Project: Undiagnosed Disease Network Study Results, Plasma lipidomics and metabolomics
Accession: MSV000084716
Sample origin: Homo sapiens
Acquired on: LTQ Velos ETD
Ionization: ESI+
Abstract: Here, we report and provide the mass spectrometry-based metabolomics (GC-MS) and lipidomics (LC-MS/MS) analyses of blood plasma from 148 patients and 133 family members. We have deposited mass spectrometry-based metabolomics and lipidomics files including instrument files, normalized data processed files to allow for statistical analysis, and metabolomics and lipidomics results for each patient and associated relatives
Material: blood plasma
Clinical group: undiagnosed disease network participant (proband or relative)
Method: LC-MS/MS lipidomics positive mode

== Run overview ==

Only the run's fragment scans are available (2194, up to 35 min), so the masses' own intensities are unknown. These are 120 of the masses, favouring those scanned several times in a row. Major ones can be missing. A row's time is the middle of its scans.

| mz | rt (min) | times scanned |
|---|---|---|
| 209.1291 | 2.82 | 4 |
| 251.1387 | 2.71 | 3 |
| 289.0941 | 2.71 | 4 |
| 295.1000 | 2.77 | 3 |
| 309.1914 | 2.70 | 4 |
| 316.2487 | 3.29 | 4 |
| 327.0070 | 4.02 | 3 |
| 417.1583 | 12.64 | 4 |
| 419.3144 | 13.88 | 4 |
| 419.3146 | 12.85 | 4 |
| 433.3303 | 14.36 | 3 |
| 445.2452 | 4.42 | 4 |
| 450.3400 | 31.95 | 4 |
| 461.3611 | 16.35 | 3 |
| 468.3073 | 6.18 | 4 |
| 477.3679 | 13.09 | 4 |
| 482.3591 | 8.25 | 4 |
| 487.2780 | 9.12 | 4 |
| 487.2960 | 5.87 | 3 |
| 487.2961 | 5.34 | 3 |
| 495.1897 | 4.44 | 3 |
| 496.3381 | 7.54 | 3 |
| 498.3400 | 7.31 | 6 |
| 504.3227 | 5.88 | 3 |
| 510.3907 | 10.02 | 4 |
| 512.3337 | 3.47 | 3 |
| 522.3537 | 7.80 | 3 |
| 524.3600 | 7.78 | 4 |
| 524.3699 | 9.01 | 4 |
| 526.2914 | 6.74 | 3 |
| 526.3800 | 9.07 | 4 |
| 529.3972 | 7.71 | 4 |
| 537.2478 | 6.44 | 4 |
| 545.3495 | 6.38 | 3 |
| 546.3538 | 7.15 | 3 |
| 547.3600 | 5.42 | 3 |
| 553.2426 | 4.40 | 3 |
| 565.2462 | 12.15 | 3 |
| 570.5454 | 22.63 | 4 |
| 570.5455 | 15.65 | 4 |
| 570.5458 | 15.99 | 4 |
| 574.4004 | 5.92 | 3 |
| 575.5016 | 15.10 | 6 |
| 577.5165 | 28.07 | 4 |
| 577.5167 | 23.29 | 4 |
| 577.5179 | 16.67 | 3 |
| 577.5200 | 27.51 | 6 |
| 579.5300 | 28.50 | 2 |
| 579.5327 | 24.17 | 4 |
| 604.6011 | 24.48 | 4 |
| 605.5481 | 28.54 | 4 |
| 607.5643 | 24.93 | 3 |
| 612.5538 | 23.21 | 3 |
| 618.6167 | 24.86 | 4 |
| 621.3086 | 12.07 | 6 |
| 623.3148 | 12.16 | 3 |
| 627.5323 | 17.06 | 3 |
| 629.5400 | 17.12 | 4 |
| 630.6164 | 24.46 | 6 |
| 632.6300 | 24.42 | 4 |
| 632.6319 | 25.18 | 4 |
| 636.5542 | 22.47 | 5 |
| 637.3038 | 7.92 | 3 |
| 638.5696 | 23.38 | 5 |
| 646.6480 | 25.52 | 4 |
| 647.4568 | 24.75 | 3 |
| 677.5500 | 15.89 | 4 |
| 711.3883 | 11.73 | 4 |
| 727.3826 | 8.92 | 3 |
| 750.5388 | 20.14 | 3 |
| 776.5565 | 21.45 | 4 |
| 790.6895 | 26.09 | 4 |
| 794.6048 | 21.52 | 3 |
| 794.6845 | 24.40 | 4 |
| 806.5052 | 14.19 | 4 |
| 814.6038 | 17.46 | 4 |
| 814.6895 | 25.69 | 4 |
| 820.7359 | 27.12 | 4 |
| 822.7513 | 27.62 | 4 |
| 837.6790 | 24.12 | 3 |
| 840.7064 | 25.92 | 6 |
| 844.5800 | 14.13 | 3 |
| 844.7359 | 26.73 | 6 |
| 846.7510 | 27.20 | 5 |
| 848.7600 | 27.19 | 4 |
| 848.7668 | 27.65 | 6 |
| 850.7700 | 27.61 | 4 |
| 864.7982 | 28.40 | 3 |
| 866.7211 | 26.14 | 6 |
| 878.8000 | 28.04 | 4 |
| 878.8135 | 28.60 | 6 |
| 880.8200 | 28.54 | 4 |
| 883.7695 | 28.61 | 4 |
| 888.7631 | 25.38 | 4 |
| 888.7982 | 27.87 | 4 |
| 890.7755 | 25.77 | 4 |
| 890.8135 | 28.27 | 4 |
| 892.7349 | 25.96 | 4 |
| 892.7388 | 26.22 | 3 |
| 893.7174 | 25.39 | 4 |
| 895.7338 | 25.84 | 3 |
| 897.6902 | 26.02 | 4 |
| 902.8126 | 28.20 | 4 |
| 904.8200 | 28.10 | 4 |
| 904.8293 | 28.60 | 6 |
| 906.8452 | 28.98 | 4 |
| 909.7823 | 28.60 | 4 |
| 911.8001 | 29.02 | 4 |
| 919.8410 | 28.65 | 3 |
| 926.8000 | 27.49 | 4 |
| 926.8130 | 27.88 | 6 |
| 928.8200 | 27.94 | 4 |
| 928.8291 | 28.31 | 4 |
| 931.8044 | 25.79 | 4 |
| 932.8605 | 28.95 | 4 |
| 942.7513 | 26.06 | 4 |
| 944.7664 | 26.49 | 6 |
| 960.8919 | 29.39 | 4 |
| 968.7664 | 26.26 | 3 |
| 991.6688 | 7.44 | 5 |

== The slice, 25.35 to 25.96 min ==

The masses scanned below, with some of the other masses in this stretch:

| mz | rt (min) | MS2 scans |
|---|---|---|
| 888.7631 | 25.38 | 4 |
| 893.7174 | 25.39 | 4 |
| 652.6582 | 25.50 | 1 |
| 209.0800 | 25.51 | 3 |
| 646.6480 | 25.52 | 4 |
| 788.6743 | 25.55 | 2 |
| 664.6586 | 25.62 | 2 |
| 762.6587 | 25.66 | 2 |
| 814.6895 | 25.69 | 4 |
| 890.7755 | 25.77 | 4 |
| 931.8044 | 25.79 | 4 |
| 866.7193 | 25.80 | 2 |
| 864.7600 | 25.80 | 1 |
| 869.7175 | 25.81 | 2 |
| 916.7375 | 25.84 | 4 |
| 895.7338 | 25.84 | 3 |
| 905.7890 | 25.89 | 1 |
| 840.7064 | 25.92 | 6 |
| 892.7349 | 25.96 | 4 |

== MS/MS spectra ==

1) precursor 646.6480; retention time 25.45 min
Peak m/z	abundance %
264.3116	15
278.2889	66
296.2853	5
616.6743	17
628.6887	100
Ion formula C43H84NO2+; adduct and structure open. This scan alone may not settle the call. Much of the strong signal is not assigned to this ion.

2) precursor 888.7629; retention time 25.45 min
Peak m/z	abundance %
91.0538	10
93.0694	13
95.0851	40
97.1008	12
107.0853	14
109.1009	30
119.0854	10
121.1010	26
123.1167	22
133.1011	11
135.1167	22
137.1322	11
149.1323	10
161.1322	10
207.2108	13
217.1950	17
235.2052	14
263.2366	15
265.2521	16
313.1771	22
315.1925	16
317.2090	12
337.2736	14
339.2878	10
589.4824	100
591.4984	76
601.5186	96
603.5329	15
Tentative composition C55H102NO7+.
Annotated peaks:
- 91.0538 = C7H7+
- 93.0694 = C7H9+
- 95.0851 = C7H11+
- 97.1008 = C7H13+
- 107.0853 = C8H11+
- 109.1009 = C8H13+
- 119.0854 = C9H11+
- 121.1010 = C9H13+
- 123.1167 = C9H15+
- 133.1011 = C10H13+
- 135.1167 = C10H15+
- 137.1322 = C10H17+
- 149.1323 = C11H17+
- 161.1322 = C12H17+
- 207.2108 = C15H27+
- 217.1950 = C16H25+
- 235.2052 = C16H27O+
- 263.2366 = C18H31O+
- 265.2521 = C18H33O+
- 337.2736 = C21H37O3+
- 339.2878 = C21H39O3+
- 589.4824 = C37H65O5+
- 591.4984 = C37H67O5+
- 601.5186 = C39H69O4+
- 603.5329 = C39H71O4+

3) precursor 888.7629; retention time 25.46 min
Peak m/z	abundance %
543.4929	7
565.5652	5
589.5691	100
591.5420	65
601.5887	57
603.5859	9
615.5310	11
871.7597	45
Tentative composition C55H102NO7+. This scan alone may not settle the call.

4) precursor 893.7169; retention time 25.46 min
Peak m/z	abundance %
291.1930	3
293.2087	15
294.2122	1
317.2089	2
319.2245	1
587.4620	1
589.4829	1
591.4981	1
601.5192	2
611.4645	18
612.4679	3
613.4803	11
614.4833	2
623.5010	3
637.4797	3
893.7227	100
Tentative composition C55H98NaO7+.
Annotated peaks:
- 291.1930 = C16H28NaO3+
- 293.2087 = C16H30NaO3+
- 317.2089 = C18H30NaO3+
- 319.2245 = C18H32NaO3+
- 587.4620 = C35H64NaO5+
- 589.4829 = C37H65O5+
- 591.4981 = C37H67O5+
- 601.5192 = C39H69O4+
- 637.4797 = C39H66NaO5+
- 893.7227 = C55H98NaO7+ (precursor)

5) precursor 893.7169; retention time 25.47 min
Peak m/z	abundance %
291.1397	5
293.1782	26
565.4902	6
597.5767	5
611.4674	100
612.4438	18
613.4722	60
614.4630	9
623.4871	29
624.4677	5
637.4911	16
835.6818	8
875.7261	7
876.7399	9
Tentative composition C55H98NaO7+.
Annotated peaks:
- 291.1397 = C11H24NaO7+
- 611.4674 = C39H63O5+

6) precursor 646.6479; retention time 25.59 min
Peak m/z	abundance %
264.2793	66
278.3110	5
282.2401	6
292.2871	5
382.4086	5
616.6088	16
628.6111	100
Ion formula C43H84NO2+; adduct and structure open. This scan alone may not settle the call.

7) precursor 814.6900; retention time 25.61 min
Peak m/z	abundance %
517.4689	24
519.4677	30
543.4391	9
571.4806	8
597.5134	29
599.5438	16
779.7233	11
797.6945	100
Tentative composition C51H92NO6+. This scan alone may not settle the call.

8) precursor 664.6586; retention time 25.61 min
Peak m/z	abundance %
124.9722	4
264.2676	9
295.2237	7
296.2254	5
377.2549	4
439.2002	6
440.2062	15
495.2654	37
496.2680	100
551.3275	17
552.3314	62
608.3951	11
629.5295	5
Tentative composition C43H86NO3+. Much of the strong signal is not assigned to this ion.

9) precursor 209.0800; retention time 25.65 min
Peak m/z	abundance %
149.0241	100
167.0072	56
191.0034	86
Tentative composition C11H13O4+. This scan alone may not settle the call. Much of the strong signal is not assigned to this ion.

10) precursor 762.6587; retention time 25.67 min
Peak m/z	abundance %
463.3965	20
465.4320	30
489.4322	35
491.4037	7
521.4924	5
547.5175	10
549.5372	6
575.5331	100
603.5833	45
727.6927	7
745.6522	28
Tentative composition C47H88NO6+.

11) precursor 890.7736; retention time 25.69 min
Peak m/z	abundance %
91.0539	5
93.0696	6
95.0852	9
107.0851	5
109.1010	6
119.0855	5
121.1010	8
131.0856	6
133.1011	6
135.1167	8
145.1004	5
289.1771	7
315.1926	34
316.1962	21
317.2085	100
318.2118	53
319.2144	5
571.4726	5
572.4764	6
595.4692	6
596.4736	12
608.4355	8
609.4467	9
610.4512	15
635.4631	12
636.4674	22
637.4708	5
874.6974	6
Tentative composition C55H104NO7+.

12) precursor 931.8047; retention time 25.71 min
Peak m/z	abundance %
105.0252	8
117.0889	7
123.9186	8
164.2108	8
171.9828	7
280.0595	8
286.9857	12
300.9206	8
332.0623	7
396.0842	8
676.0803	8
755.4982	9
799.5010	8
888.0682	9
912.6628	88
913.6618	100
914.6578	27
Tentative composition C57H107N2O7+. This ion alone may not settle the call.

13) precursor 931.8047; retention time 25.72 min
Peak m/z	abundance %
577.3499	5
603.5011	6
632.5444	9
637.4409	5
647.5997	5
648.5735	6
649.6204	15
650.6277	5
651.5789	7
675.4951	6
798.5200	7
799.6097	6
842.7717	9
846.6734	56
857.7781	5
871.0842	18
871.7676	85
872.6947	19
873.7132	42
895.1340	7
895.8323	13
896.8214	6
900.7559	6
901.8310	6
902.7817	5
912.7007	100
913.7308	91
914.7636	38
Tentative composition C57H107N2O7+. This ion alone may not settle the call.

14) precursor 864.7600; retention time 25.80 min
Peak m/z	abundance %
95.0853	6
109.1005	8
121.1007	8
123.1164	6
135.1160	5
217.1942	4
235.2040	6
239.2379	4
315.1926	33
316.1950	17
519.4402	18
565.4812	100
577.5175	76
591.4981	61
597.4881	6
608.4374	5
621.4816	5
C53H102NO7+; most likely C53H98O7 as [M+NH4]+. No structure assigned.
Annotated peaks:
- 95.0853 = C7H11+
- 109.1005 = C8H13+
- 121.1007 = C9H13+
- 123.1164 = C9H15+
- 135.1160 = C10H15+
- 217.1942 = C16H25+
- 519.4402 = C33H59O4+
- 565.4812 = C35H65O5+
- 577.5175 = C37H69O4+
- 591.4981 = C37H67O5+

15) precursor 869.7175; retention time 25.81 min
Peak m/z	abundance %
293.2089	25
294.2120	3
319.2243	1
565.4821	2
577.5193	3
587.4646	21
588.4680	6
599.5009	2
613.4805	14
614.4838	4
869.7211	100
Appears at about the same time as scan 14, and together they fit one molecule, C53H98O7, as [M+NH4]+ there and [M+Na]+ here. So this ion is probably C53H98NaO7+.
Annotated peaks:
- 293.2089 = C16H30NaO3+
- 319.2243 = C18H32NaO3+
- 565.4821 = C35H65O5+
- 577.5193 = C37H69O4+
- 613.4805 = C37H66NaO5+
- 869.7211 = C53H98NaO7+ (precursor)

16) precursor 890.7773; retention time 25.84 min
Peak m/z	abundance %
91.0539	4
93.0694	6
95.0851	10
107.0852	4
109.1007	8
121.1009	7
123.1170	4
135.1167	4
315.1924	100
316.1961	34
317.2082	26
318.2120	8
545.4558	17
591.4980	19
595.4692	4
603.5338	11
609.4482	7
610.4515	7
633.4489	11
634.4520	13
Tentative composition C55H104NO7+.

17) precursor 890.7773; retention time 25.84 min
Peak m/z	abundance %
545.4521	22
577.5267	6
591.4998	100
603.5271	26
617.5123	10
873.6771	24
Tentative composition C55H104NO7+.
Annotated peaks:
- 591.4998 = C37H67O5+
- 617.5123 = C39H69O5+

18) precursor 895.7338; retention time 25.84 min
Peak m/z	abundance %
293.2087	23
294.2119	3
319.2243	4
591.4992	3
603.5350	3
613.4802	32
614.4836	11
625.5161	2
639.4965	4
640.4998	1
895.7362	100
Tentative composition C55H100NaO7+.
Annotated peaks:
- 293.2087 = C16H30NaO3+
- 319.2243 = C18H32NaO3+
- 591.4992 = C37H67O5+
- 603.5350 = C39H71O4+
- 639.4965 = C39H68NaO5+
- 895.7362 = C55H100NaO7+ (precursor)

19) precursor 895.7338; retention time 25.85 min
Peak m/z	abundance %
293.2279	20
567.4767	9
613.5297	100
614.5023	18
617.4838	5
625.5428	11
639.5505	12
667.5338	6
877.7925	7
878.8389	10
Ion formula C55H100NaO7+; adduct and structure open. This scan alone may not settle the call.

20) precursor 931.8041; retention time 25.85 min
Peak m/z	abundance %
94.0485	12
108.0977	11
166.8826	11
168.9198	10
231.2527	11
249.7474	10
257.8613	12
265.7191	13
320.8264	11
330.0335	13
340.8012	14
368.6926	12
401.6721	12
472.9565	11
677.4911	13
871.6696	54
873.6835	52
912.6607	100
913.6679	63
Tentative composition C57H107N2O7+. This ion alone may not settle the call.

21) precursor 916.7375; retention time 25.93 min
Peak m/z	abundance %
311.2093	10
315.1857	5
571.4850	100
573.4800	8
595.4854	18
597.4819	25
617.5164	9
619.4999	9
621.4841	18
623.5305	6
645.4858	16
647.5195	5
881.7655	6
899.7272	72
Tentative composition C59H98NO6+.
Annotated peaks:
- 571.4850 = C41H63O+
- 595.4854 = C43H63O+
- 621.4841 = C41H65O4+
- 645.4858 = C43H65O4+

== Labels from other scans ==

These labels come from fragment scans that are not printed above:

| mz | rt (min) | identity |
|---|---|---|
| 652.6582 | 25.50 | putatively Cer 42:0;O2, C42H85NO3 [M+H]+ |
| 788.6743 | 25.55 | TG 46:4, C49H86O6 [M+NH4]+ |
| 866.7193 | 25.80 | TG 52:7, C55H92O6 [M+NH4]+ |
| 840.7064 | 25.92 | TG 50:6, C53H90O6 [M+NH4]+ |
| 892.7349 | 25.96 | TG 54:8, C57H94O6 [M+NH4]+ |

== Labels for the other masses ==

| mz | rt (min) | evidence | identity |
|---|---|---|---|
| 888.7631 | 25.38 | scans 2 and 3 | tentatively C55H102NO7+ |
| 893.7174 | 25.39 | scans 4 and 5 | tentatively C55H98NaO7+ |
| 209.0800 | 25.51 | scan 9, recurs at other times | tentatively C11H13O4+ (the spectrum may be mixed) (perhaps background, or a peak's tail) |
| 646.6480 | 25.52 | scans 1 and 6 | probably C43H84NO2+ (the spectrum may be mixed) |
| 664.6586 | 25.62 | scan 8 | tentatively C43H86NO3+ (the spectrum may be mixed) |
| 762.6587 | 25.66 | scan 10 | tentatively C47H88NO6+ |
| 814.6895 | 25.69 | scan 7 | tentatively C51H92NO6+ |
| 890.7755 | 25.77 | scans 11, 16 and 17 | tentatively C55H104NO7+ |
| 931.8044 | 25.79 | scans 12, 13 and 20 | tentatively C57H107N2O7+ |
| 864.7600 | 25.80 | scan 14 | probably C53H98O7 [M+NH4]+ |
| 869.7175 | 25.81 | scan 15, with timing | probably [M+Na]+ of the molecule that gives 864.7600 (C53H98O7) |
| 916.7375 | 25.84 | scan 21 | tentatively C59H98NO6+ |
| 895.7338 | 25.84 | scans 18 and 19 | tentatively C55H100NaO7+ |
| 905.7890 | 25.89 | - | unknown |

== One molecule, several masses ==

- At 25.80 min, 2 masses probably come from one molecule, C53H98O7: 864.7600 [M+NH4]+ and 869.7175 [M+Na]+.